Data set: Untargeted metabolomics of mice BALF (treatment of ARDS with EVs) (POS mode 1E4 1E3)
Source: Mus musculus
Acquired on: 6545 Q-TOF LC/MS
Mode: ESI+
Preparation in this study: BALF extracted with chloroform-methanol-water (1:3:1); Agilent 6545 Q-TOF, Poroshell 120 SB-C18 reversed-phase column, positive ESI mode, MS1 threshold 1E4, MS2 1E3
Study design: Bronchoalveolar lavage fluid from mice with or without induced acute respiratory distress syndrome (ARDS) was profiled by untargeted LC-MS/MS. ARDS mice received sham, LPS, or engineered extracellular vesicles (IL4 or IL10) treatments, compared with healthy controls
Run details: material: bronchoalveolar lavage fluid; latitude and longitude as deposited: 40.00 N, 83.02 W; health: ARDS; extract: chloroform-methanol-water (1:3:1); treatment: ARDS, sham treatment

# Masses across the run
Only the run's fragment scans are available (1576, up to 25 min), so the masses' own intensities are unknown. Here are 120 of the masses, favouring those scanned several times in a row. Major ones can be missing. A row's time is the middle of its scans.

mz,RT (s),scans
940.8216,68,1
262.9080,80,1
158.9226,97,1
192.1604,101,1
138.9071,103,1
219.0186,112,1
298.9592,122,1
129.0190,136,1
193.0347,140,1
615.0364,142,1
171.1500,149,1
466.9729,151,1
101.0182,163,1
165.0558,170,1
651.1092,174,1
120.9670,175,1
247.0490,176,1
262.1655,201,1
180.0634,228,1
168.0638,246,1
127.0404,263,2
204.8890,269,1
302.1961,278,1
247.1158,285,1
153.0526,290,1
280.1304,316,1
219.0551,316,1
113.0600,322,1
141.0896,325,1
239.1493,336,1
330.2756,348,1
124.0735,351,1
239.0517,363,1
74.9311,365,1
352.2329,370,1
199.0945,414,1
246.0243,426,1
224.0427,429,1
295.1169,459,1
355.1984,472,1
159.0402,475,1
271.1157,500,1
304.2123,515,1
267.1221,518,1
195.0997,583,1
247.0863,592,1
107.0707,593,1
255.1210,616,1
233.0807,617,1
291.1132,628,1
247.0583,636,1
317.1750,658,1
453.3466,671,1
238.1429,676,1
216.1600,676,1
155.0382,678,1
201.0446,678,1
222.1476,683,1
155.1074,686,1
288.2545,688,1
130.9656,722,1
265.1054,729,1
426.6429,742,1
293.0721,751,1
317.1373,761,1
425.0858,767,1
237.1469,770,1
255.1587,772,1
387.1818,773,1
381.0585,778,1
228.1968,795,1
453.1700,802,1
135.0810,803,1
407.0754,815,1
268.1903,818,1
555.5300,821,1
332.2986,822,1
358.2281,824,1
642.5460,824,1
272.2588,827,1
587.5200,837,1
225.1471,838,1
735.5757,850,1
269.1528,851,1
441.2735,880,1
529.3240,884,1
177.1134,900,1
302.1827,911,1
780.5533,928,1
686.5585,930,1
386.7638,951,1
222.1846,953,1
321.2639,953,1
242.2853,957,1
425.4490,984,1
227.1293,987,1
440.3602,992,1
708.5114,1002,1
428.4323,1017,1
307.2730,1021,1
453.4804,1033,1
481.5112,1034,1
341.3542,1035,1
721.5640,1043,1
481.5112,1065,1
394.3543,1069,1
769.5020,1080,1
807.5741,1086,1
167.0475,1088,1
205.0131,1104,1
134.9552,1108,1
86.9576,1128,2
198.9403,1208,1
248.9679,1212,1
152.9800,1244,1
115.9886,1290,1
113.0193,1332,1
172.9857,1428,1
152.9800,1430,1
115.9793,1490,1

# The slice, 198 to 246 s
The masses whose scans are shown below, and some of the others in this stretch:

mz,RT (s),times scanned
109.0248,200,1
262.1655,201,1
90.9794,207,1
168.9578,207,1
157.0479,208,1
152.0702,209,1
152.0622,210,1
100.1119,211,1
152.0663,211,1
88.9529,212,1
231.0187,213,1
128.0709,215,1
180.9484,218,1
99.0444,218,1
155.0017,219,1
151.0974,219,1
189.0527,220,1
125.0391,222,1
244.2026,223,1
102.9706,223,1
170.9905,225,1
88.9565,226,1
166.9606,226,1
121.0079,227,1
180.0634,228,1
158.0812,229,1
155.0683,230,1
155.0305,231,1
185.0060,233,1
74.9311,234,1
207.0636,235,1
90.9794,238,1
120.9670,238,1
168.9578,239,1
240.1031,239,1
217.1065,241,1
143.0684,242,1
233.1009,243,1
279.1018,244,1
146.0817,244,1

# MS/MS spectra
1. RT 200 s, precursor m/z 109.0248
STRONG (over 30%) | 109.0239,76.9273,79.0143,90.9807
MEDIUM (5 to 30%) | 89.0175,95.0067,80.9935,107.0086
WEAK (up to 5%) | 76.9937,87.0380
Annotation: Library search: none. Formula: undetermined. Losses from the precursor: HF to 89.0175, C2H4 to 80.9935, CH2O to 79.0143.

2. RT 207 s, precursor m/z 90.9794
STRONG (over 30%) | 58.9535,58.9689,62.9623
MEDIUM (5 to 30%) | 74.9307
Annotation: Reads as inorganic or metal-containing ion.

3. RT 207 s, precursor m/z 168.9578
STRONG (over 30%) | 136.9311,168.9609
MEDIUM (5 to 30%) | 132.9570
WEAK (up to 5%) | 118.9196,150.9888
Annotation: Reads as inorganic or metal-containing ion.

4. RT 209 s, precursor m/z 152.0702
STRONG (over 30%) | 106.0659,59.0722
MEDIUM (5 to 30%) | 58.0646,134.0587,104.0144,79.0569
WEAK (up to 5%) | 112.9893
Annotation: C8H10NO2+; most likely C8H9NO2 as [M+H]+. No structure assigned.
Fragment ions:
106.0659 = C7H8N+

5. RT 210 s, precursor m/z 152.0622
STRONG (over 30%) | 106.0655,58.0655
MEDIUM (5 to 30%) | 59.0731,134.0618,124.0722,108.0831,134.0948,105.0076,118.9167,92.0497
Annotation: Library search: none. Formula: undetermined.

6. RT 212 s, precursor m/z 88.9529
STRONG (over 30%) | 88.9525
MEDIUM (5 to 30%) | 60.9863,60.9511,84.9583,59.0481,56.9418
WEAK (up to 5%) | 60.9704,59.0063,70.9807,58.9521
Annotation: Reads as inorganic or metal-containing ion.

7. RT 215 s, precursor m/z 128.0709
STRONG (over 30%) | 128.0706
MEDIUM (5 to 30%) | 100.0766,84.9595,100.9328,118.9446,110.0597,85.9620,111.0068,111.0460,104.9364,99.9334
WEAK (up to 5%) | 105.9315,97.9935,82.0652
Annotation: Tentative composition C6H10NO2+.

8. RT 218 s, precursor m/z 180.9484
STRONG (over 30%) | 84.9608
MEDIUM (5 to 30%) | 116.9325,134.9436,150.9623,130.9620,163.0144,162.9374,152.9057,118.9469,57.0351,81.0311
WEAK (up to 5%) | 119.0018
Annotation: Reads as inorganic or metal-containing ion.

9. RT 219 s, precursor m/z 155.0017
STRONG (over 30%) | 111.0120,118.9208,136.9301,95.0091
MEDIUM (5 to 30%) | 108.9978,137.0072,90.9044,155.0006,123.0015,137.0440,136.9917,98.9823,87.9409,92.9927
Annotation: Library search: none. Formula: undetermined. Losses from the precursor: H2O to 136.9917, CO2 to 111.0120.

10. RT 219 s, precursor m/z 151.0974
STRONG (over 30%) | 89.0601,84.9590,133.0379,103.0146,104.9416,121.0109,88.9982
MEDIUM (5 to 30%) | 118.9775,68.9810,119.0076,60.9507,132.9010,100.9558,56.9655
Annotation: C6H15O4+; most likely C6H14O4 as [M+H]+. No structure assigned. Much of the strong signal is not assigned to this ion.

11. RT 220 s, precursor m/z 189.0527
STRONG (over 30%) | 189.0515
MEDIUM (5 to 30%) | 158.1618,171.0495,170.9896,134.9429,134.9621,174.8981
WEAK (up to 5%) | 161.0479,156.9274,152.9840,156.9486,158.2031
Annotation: Appears at about the same time as scan 10, and together they fit one molecule, C6H14O4, as [M+H]+ there and [M+K]+ here. The ion is then C6H14KO4+.

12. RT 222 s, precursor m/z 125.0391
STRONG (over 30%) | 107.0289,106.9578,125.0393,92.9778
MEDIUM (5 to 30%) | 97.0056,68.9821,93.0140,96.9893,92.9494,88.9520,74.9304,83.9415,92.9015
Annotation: Probably not a sample metabolite as such: aluminium adduct ion, AlC2H10O4+.

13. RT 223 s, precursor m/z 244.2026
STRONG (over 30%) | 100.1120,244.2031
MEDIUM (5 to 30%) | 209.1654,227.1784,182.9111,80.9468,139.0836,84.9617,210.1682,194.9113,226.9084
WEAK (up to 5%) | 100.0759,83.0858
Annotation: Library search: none. Ranked ion formulas (unconfirmed): C12H26N3O2+, score 0.56. The first would be C12H25N3O2 as [M+H]+. If C12H26N3O2+: peaks explained: 209.1654 C12H21N2O+, 100.1120 C6H14N+, 100.0759 C5H10NO+, 83.0858 C6H11+. Losses from the precursor: H2O + NH3 to 209.1654.

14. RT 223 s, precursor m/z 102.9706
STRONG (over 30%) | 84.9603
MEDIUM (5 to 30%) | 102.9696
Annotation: Reads as inorganic or metal-containing ion.

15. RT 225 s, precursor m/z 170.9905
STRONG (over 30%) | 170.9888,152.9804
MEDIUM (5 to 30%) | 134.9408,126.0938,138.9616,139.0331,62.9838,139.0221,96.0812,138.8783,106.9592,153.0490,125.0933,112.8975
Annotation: Ion formula C4H4NaO6+; adduct and structure open. This scan alone may not settle the call.

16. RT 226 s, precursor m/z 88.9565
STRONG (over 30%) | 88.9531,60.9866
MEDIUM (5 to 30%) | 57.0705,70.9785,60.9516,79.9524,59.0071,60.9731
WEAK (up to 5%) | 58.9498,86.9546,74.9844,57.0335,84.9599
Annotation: Reads as inorganic or metal-containing ion.

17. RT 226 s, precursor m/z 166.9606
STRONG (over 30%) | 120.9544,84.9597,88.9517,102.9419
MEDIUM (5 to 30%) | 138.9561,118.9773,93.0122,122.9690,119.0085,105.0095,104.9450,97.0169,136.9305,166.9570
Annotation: Reads as inorganic or metal-containing ion.

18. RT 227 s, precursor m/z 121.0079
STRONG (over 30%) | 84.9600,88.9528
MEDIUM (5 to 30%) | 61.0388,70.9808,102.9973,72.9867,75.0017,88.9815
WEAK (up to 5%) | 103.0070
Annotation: Reads as inorganic or metal-containing ion. This scan alone may not settle the call.

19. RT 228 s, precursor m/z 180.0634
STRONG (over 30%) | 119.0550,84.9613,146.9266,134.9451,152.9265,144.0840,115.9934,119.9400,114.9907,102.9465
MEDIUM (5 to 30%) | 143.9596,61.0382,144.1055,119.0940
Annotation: Tentative composition C7H11NNaO3+. Another ion of the same compound would help confirm this. Much of the strong signal is not assigned to this ion.

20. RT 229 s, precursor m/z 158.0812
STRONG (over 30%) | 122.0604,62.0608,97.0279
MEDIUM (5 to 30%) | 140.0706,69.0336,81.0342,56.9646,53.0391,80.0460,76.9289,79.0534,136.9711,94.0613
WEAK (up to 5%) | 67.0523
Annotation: C7H12NO3+; most likely C7H11NO3 as [M+H]+. No structure assigned.
Fragment ions:
140.0706 = C7H10NO2+
122.0604 = C7H8NO+
97.0279 = C5H5O2+
81.0342 = C5H5O+
79.0534 = C6H7+
69.0336 = C4H5O+
62.0608 = C2H8NO+
53.0391 = C4H5+

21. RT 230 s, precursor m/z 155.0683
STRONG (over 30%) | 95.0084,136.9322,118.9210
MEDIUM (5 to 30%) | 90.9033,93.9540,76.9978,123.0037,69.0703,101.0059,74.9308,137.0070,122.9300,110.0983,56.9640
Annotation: Tentative composition C6H12NaO3+. Another ion of the same compound would help confirm this. Much of the strong signal is not assigned to this ion.

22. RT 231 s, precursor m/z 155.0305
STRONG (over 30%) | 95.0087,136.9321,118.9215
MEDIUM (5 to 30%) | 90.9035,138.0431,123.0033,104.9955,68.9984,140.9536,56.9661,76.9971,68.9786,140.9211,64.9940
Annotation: Reads as inorganic or metal-containing ion. This scan alone may not settle the call.

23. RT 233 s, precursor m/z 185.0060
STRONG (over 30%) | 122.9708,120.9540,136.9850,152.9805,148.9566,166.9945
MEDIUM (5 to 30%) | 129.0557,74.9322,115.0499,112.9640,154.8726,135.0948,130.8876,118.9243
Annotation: Reads as inorganic or metal-containing ion.

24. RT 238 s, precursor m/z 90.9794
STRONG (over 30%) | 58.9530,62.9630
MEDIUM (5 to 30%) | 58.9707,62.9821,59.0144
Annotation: Reads as inorganic or metal-containing ion.

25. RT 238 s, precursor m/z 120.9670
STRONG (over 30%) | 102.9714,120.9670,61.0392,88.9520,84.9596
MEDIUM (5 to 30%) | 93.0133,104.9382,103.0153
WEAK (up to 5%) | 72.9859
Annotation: Reads as inorganic or metal-containing ion.

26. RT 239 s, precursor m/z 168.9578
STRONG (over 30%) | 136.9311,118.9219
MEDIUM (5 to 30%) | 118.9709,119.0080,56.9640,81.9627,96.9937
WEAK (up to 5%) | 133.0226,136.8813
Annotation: Reads as inorganic or metal-containing ion.

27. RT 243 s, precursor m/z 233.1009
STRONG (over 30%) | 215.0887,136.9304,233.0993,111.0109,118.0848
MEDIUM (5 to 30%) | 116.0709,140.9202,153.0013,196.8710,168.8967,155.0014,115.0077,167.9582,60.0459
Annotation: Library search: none. Formula: undetermined. Losses from the precursor: H2O to 215.0887.

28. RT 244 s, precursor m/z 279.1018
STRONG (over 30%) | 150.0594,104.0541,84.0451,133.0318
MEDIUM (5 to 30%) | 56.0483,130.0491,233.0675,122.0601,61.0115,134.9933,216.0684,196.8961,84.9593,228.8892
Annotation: Likely gamma-Glutamylmethionine, CSCCC(NC(=O)CCC(N)C(=O)O)C(=O)O (C10H18N2O5S, [M+H]+). Likely class: Carboxylic acids and derivatives. This scan alone may not settle the call.
Fragment ions:
216.0684 = C9H14NO3S+
150.0594 = C5H12NO2S+
133.0318 = C5H9O2S+
130.0491 = C5H8NO3+
122.0601 = C7H8NO+
84.0451 = C4H6NO+
61.0115 = C2H5S+
Chance of each structure for C10H18N2O5S [M+H]+:
gamma-Glutamylmethionine, CSCCC(NC(=O)CCC(N)C(=O)O)C(=O)O: 73%
something else: 27%

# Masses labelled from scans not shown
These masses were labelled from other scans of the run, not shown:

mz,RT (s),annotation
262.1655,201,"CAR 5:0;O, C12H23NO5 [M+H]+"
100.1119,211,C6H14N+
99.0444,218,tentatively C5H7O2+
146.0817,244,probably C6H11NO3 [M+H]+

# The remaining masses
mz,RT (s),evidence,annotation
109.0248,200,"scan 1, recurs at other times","unknown (perhaps background, or a peak's tail)"
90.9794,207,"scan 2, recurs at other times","probably an inorganic or metal-containing ion (perhaps background, or a peak's tail)"
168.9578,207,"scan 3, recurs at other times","probably an inorganic or metal-containing ion (perhaps background, or a peak's tail)"
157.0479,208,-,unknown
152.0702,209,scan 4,probably C8H9NO2 [M+H]+
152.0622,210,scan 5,unknown
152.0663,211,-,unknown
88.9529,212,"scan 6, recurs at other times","probably an inorganic or metal-containing ion (perhaps background, or a peak's tail)"
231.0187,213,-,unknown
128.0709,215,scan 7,tentatively C6H10NO2+
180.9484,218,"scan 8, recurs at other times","probably an inorganic or metal-containing ion (perhaps background, or a peak's tail)"
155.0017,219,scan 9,unknown
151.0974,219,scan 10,probably C6H14O4 [M+H]+ (the spectrum may be mixed)
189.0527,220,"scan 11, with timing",probably [M+K]+ of the molecule that gives 151.0974 (C6H14O4)
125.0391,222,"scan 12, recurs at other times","probably an aluminium adduct ion (perhaps background, or a peak's tail)"
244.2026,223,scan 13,unknown
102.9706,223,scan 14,probably an inorganic or metal-containing ion
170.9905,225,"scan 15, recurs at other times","probably C4H4NaO6+ (perhaps background, or a peak's tail)"
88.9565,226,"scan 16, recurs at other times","probably an inorganic or metal-containing ion (perhaps background, or a peak's tail)"
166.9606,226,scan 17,probably an inorganic or metal-containing ion
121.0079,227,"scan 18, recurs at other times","probably an inorganic or metal-containing ion (perhaps background, or a peak's tail)"
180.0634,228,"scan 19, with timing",probably [M+Na]+ of the molecule that gives 158.0812 (C7H11NO3)
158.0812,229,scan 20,probably C7H11NO3 [M+H]+
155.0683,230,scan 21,tentatively C6H12NaO3+ (the spectrum may be mixed)
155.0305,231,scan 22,probably an inorganic or metal-containing ion
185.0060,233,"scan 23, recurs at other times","probably an inorganic or metal-containing ion (perhaps background, or a peak's tail)"
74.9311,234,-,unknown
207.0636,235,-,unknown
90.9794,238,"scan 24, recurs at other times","probably an inorganic or metal-containing ion (perhaps background, or a peak's tail)"
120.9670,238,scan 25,probably an inorganic or metal-containing ion
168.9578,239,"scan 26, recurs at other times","probably an inorganic or metal-containing ion (perhaps background, or a peak's tail)"
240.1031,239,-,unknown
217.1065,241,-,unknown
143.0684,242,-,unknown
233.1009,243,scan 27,unknown
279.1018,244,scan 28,"likely gamma-Glutamylmethionine, C10H18N2O5S [M+H]+"

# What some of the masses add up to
- At 219 s, 2 masses probably come from one molecule, C6H14O4: 151.0974 [M+H]+ and 189.0527 [M+K]+.
- At 229 s, 2 masses probably come from one molecule, C7H11NO3: 158.0812 [M+H]+ and 180.0634 [M+Na]+.